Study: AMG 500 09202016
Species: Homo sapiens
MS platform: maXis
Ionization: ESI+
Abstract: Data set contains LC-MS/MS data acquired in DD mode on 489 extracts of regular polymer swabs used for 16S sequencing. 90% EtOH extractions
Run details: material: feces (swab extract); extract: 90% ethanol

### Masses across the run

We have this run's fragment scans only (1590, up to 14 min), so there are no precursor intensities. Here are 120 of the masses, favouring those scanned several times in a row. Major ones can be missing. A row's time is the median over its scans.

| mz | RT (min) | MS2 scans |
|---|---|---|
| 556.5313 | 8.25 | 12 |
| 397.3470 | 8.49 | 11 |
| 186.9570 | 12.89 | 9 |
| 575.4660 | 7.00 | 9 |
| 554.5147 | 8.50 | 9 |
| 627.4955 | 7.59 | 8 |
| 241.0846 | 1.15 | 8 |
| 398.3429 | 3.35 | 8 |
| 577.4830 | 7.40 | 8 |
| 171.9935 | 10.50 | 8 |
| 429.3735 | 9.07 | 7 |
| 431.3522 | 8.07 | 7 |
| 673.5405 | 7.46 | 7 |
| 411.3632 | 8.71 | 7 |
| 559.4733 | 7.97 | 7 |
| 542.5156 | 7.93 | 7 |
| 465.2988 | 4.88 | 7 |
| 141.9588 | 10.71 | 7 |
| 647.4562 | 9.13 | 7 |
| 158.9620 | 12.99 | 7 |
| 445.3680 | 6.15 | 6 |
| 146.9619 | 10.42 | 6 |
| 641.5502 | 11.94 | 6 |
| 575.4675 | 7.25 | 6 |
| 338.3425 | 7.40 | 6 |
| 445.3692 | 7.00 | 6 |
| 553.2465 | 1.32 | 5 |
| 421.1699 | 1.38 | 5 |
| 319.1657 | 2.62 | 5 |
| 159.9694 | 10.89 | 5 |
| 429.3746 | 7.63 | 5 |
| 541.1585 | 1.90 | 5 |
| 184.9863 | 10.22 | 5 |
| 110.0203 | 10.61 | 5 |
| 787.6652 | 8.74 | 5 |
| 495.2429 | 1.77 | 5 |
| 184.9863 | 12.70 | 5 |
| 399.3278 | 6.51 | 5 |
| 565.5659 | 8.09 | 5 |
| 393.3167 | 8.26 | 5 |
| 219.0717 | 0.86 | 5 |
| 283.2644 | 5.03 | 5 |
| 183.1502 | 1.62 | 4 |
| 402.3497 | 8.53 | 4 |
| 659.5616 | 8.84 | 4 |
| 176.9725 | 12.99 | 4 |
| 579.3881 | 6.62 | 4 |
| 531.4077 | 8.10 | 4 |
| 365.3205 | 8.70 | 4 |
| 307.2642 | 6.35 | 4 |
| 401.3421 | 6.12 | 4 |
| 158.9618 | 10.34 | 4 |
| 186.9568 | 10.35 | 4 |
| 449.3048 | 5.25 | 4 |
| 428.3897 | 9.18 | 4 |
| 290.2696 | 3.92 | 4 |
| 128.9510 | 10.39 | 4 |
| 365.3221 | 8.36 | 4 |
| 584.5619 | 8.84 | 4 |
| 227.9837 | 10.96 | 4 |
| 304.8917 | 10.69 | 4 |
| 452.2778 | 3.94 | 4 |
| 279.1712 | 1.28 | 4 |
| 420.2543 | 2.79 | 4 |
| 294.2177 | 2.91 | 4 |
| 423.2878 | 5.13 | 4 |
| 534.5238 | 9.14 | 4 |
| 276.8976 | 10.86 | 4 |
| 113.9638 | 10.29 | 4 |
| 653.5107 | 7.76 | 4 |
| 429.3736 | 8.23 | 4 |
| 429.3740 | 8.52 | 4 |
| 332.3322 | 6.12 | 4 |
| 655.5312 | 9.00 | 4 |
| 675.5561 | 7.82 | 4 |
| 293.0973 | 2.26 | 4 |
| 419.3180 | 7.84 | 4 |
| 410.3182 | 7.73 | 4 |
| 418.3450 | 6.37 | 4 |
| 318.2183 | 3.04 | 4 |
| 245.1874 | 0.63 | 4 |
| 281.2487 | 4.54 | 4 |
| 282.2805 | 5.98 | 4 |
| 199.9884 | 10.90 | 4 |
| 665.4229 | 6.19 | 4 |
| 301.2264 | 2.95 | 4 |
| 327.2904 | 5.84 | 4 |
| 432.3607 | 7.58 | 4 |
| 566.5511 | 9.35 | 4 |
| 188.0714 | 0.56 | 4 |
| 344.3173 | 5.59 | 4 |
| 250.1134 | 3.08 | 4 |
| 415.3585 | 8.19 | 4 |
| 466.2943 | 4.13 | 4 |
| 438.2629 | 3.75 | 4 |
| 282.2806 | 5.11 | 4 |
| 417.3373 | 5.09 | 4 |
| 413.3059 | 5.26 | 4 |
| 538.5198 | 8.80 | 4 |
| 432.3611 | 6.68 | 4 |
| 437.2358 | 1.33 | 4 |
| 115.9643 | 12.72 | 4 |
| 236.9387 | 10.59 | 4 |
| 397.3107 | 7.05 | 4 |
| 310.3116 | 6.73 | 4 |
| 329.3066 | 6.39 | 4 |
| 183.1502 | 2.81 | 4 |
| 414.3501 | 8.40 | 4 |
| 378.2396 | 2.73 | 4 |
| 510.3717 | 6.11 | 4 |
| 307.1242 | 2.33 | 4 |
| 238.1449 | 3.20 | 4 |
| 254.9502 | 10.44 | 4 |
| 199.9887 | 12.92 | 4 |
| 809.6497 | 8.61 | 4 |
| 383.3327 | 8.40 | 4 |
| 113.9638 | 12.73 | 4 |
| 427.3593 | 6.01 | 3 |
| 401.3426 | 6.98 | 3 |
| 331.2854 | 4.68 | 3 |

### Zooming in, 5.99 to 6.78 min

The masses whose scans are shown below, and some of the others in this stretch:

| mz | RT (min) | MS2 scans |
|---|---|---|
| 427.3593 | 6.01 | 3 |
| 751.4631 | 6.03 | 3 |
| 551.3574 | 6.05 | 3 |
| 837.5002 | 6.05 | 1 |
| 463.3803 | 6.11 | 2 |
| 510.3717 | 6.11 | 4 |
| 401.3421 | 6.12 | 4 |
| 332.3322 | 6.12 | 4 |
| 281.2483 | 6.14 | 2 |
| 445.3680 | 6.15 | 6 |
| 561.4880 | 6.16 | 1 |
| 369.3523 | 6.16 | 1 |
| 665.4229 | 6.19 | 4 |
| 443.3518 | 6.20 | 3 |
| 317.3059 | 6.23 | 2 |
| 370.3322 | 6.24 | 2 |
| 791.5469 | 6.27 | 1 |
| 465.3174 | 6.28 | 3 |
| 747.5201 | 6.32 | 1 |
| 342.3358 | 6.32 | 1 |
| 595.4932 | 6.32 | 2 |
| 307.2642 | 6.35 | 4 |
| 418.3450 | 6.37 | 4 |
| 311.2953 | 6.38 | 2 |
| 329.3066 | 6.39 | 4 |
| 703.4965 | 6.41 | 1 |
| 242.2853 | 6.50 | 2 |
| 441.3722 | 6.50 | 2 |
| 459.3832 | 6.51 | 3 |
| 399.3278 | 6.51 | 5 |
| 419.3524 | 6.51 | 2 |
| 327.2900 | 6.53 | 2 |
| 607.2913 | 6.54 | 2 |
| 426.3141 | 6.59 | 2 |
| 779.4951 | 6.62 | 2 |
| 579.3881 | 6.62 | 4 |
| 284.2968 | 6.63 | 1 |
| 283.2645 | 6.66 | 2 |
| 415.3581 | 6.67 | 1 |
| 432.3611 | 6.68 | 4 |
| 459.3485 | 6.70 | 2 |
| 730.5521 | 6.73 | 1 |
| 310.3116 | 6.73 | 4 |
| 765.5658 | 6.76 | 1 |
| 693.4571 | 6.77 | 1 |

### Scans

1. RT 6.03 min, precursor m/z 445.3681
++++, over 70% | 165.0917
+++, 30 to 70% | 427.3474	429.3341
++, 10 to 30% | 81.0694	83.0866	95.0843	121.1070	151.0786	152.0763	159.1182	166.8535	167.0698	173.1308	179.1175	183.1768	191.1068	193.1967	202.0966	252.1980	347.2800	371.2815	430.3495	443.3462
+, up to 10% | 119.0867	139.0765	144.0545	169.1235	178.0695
Best ion formula, uncertain: C29H49O3+.

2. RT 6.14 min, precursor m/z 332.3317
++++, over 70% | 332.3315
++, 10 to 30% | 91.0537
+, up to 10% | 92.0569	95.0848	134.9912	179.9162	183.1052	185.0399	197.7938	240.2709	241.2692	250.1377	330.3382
[M]+ of C23H42N; probably Benzyl-dimethyl-tetradecylammonium, CCCCCCCCCCCCCC[N+](C)(C)Cc1ccccc1 or a near isomer. Confidence 0.74. Likely class: Benzene and substituted derivatives. A better scan would help confirm this.
Ranked candidates:
Benzyl-dimethyl-tetradecylammonium, CCCCCCCCCCCCCC[N+](C)(C)Cc1ccccc1 as [M]+, p=27%
Piptamine(antibiotic), CCCCCCCCCCCCCCCN(C)Cc1ccccc1 as [M+H]+, p=3%
something else, p=70%
Peak assignments:
332.3315 precursor
240.2709 C16H34N+
95.0848 C7H11+
91.0537 C7H7+

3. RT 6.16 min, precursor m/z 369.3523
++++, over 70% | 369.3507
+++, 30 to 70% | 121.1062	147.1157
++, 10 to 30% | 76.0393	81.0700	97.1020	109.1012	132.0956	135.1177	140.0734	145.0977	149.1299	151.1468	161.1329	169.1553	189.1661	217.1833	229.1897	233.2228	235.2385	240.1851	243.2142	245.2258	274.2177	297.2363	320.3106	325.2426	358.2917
Best ion formula, uncertain: C27H45+. Much of the strong signal is not assigned to this ion.

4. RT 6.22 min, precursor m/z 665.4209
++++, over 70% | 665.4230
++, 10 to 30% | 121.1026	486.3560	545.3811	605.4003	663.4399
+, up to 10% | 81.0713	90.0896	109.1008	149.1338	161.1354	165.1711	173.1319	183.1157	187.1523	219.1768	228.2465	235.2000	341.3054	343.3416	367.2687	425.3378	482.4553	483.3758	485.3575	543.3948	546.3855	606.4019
Mass differences fit C2H4O2 to 605.4003, C6H12O6 to 485.3575. Low-mass fragments fit 149.1338 C11H17+, 121.1026 C9H13+, 109.1008 C8H13+.

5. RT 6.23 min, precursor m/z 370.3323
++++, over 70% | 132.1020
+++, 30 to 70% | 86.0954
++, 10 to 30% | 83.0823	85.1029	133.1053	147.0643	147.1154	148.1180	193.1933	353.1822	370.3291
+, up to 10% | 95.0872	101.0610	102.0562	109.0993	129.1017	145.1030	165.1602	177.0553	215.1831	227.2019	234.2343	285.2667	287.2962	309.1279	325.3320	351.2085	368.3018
The ion is C22H44NO3+.

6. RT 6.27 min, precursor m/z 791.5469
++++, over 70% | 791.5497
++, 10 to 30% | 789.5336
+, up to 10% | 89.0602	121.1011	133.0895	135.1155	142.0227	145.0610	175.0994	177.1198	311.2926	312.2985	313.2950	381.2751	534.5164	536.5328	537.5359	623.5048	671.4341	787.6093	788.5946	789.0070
Best ion formula, uncertain: C40H80NaO13+. Another ion of the same compound would help confirm this.

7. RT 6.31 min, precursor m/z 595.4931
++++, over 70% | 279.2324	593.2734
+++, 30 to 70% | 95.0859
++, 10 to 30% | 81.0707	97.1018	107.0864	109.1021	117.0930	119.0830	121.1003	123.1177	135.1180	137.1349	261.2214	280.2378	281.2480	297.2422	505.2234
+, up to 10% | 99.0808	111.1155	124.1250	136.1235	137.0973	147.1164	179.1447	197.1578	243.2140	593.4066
Best ion formula, uncertain: C36H67O6+. The call may need more than this one scan. Confidence 0.57.
Peak assignments:
297.2422 C18H33O3+
281.2480 C18H33O2+
279.2324 C18H31O2+
261.2214 C18H29O+
179.1447 C12H19O+
147.1164 C11H15+
137.0973 C9H13O+
135.1180 C10H15+
123.1177 C9H15+
109.1021 C8H13+
107.0864 C8H11+
99.0808 C6H11O+
97.1018 C7H13+
95.0859 C7H11+
81.0707 C6H9+

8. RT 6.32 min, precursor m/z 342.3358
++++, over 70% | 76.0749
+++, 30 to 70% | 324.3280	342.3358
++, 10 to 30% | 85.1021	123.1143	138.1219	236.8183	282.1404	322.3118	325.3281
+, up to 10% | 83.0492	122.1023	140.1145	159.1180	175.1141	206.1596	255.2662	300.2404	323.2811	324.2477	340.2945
Likely formula C21H43NO2 ([M+H]+, ion C21H44NO2+). Confidence 0.79.
Ranked candidates for C21H43NO2 [M+H]+:
N-(2-hydroxypropyl)octadecanamide, CCCCCCCCCCCCCCCCCC(=O)NCC(C)O, p=45%
something else, p=55%
Peak assignments:
342.3358 precursor
324.3280 C21H42NO+
85.1021 C6H13+
83.0492 C5H7O+
76.0749 C3H10NO+

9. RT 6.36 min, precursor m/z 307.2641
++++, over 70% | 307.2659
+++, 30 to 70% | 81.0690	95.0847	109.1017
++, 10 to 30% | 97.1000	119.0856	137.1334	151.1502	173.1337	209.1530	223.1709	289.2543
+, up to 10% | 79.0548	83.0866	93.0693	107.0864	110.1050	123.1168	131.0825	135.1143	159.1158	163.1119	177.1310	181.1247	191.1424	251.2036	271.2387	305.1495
Likely formula C20H34O2 ([M+H]+, ion C20H35O2+).

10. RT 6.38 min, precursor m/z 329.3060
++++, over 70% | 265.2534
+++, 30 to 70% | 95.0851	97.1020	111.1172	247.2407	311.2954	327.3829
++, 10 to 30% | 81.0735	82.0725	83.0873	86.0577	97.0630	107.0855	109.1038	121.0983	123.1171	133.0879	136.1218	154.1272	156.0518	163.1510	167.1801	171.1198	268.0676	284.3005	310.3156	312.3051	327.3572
The ion is C20H41O3+.

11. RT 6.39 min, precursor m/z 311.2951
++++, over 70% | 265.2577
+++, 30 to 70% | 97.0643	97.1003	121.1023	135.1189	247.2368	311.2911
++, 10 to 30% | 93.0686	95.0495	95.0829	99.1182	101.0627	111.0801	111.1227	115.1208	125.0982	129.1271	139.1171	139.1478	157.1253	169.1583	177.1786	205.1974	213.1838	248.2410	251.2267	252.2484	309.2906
Low-mass fragments fit 139.1478 C10H19+, 99.1182 C7H15+.

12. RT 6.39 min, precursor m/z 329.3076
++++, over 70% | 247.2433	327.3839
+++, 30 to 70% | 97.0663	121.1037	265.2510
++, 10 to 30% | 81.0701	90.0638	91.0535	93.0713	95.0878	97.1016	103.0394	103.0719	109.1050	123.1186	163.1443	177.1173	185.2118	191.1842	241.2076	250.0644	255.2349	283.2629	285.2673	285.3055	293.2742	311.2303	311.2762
The ion is C20H41O3+. A better scan would help confirm this. Much of the strong signal is not assigned to this ion.

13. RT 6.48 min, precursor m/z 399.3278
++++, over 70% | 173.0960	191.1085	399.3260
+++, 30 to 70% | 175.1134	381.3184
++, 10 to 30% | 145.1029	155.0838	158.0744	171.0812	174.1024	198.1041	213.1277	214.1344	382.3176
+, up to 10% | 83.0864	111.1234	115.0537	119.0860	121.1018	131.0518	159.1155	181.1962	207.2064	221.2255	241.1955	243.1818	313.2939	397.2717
Likely formula C27H42O2 ([M+H]+, ion C27H43O2+). Confidence 0.72.
Ranked candidates:
CC(C)CCCC(C)C1CCC2C3=C(CCC21C)C1(C)CCC(O)CC1=CC3=O as [M+H]+, p=19%
CC1=C(C=CC2=CCCC3(C)C2CCC3C(C)CCCC(C)C)CC(O)CC1=O as [M+H]+, p=7%
5alpha,8alpha-epidioxycholest-6-en-3beta-ol, CC(C)CCCC(C)C1CCC2C1(C)CCC1C23C=CC2(CC(O)CCC12C)OO3 as [M+H-H2O]+, p=6%
CC(C)CCCC(C)C1CCC2C3=C(CCC21C)C1(C)CCC(=O)C2OC21CC3 as [M+H]+, p=4%
something else, p=64%
Peak assignments:
399.3260 precursor
381.3184 C27H41O+
241.1955 C18H25+
213.1277 C15H17O+
198.1041 C14H14O+•
191.1085 C12H15O2+
181.1962 C13H25+
175.1134 C12H15O+
173.0960 C12H13O+
171.0812 C12H11O+
121.1018 C9H13+
119.0860 C9H11+
115.0537 C9H7+
83.0864 C6H11+

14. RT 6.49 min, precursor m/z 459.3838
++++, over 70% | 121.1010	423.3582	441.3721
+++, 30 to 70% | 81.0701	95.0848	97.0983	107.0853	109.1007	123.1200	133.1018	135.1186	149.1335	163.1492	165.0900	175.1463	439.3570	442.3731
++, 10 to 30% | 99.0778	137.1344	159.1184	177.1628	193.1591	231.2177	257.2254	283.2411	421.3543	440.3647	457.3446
Likely formula C30H50O3 ([M+H]+, ion C30H51O3+).

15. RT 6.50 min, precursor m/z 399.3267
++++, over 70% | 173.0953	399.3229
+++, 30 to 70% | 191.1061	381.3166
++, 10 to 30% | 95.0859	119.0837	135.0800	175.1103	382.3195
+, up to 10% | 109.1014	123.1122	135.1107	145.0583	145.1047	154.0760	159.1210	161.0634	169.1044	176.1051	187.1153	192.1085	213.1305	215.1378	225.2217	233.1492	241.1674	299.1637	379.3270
Mass differences fit H2O to 381.3166. Low-mass fragments fit 95.0859 C7H11+.

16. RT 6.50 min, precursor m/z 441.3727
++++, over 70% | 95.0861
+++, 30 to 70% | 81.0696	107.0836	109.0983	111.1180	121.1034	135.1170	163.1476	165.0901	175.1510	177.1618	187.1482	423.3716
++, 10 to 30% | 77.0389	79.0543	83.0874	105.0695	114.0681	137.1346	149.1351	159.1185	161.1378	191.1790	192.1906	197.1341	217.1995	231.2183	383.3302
Comes out with scan 14, and together they fit one molecule, C30H50O3, as [M+H]+ there and [M+H-H2O]+ here. That would make the ion C30H49O2+.

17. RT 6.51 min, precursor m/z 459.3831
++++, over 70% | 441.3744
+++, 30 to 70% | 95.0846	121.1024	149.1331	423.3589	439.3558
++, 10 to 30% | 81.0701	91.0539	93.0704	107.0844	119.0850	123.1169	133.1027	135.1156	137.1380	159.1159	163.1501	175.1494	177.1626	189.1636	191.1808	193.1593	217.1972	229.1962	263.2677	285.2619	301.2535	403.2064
Likely formula C30H50O3 ([M+H]+, ion C30H51O3+). Confidence 0.84.
Peak assignments:
441.3744 C30H49O2+
301.2535 C21H33O+
229.1962 C17H25+
217.1972 C16H25+
193.1593 C13H21O+
191.1808 C14H23+
189.1636 C14H21+
175.1494 C13H19+
149.1331 C11H17+
123.1169 C9H15+
121.1024 C9H13+
119.0850 C9H11+
93.0704 C7H9+
91.0539 C7H7+
81.0701 C6H9+

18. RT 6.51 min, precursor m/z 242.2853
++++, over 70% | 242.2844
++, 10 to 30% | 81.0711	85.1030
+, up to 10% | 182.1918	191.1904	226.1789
The ion is C16H36N+.

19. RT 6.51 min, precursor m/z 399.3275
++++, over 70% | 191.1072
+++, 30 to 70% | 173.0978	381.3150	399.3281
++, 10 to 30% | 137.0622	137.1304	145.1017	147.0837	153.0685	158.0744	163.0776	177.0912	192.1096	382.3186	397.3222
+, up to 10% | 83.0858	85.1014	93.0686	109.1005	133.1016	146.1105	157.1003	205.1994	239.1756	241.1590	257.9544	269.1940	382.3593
The ion is C27H43O2+.

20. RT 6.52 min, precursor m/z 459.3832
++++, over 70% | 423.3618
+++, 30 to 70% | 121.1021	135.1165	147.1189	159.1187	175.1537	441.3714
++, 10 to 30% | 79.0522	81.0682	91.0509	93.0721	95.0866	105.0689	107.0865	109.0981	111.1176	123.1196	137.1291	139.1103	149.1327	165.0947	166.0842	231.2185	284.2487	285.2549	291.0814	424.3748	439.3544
The ion is C30H51O3+. Much of the strong signal is not assigned to this ion.

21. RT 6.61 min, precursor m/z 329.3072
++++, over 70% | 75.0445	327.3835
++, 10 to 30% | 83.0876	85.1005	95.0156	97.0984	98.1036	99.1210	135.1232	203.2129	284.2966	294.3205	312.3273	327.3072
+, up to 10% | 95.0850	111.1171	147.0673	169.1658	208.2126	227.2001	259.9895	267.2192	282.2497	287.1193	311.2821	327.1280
Likely formula C20H40O3 ([M+H]+, ion C20H41O3+). Much of the strong signal is not assigned to this ion.

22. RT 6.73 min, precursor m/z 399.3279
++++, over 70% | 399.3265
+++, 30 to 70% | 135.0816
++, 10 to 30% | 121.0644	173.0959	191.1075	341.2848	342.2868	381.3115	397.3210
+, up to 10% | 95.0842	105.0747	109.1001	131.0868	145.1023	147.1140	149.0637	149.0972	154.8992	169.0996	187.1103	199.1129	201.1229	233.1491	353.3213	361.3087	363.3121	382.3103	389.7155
The ion is C27H43O2+.

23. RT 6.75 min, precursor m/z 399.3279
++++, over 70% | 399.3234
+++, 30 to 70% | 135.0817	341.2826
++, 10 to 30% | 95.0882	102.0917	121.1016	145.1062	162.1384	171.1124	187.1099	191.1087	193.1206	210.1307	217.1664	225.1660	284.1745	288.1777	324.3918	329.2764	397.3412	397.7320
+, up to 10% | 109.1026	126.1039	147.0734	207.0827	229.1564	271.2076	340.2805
Low-mass fragments fit 135.0817 C9H11O+, 121.1016 C9H13+, 109.1026 C8H13+.

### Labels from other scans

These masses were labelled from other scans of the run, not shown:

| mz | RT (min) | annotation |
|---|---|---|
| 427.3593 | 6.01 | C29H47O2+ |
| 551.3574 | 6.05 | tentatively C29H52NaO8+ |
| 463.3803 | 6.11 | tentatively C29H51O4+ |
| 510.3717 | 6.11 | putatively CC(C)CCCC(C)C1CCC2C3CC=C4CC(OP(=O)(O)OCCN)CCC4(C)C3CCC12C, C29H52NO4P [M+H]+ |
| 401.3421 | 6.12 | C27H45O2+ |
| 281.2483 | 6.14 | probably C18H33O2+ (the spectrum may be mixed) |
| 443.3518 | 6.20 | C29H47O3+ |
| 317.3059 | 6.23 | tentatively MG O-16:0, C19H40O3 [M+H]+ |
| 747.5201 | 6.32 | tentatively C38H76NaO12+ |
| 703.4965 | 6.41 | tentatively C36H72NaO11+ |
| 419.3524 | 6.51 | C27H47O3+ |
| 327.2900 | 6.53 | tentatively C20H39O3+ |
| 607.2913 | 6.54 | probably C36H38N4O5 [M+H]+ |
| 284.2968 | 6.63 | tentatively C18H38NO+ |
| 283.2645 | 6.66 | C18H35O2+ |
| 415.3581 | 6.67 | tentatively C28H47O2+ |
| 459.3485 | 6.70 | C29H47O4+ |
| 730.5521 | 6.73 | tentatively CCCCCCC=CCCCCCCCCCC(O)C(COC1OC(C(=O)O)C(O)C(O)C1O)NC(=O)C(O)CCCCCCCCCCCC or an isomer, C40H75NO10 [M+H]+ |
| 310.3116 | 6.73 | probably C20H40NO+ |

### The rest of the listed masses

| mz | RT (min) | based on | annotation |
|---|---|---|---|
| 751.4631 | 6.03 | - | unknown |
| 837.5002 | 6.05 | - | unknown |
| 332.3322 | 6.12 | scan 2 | likely Benzyl-dimethyl-tetradecylammonium or an isomer, C23H42N [M]+, usually a lab contaminant |
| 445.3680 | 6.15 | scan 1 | tentatively C29H49O3+ |
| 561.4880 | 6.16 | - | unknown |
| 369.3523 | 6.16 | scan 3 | tentatively C27H45+ (the spectrum may be mixed) |
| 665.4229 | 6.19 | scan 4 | unknown |
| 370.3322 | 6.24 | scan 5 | probably C22H44NO3+ |
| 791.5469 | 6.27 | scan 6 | tentatively C40H80NaO13+ |
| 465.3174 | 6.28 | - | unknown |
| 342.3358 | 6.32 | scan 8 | probably C21H43NO2 [M+H]+ |
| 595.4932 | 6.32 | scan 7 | tentatively C36H67O6+ |
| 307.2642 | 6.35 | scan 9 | probably C20H34O2 [M+H]+ |
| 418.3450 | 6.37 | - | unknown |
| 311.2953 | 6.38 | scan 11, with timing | probably [M+H-H2O]+ of the molecule that gives 329.3066 (C20H40O3) |
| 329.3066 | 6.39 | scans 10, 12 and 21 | probably C20H40O3 [M+H]+ (the spectrum may be mixed) |
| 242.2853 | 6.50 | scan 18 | probably C16H36N+ |
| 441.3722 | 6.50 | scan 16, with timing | probably [M+H-H2O]+ of the molecule that gives 459.3832 (C30H50O3) |
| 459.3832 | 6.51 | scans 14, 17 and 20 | probably C30H50O3 [M+H]+ |
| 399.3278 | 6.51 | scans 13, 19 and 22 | probably C27H42O2 [M+H]+ |
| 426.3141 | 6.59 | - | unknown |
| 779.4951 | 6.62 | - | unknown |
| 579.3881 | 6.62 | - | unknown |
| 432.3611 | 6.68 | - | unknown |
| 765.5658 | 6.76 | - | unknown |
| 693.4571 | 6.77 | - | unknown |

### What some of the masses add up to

- At 6.39 min, 2 masses probably come from one molecule, C20H40O3: 329.3066 [M+H]+ and 311.2953 [M+H-H2O]+.
- At 6.51 min, 2 masses probably come from one molecule, C30H50O3: 459.3832 [M+H]+ and 441.3722 [M+H-H2O]+.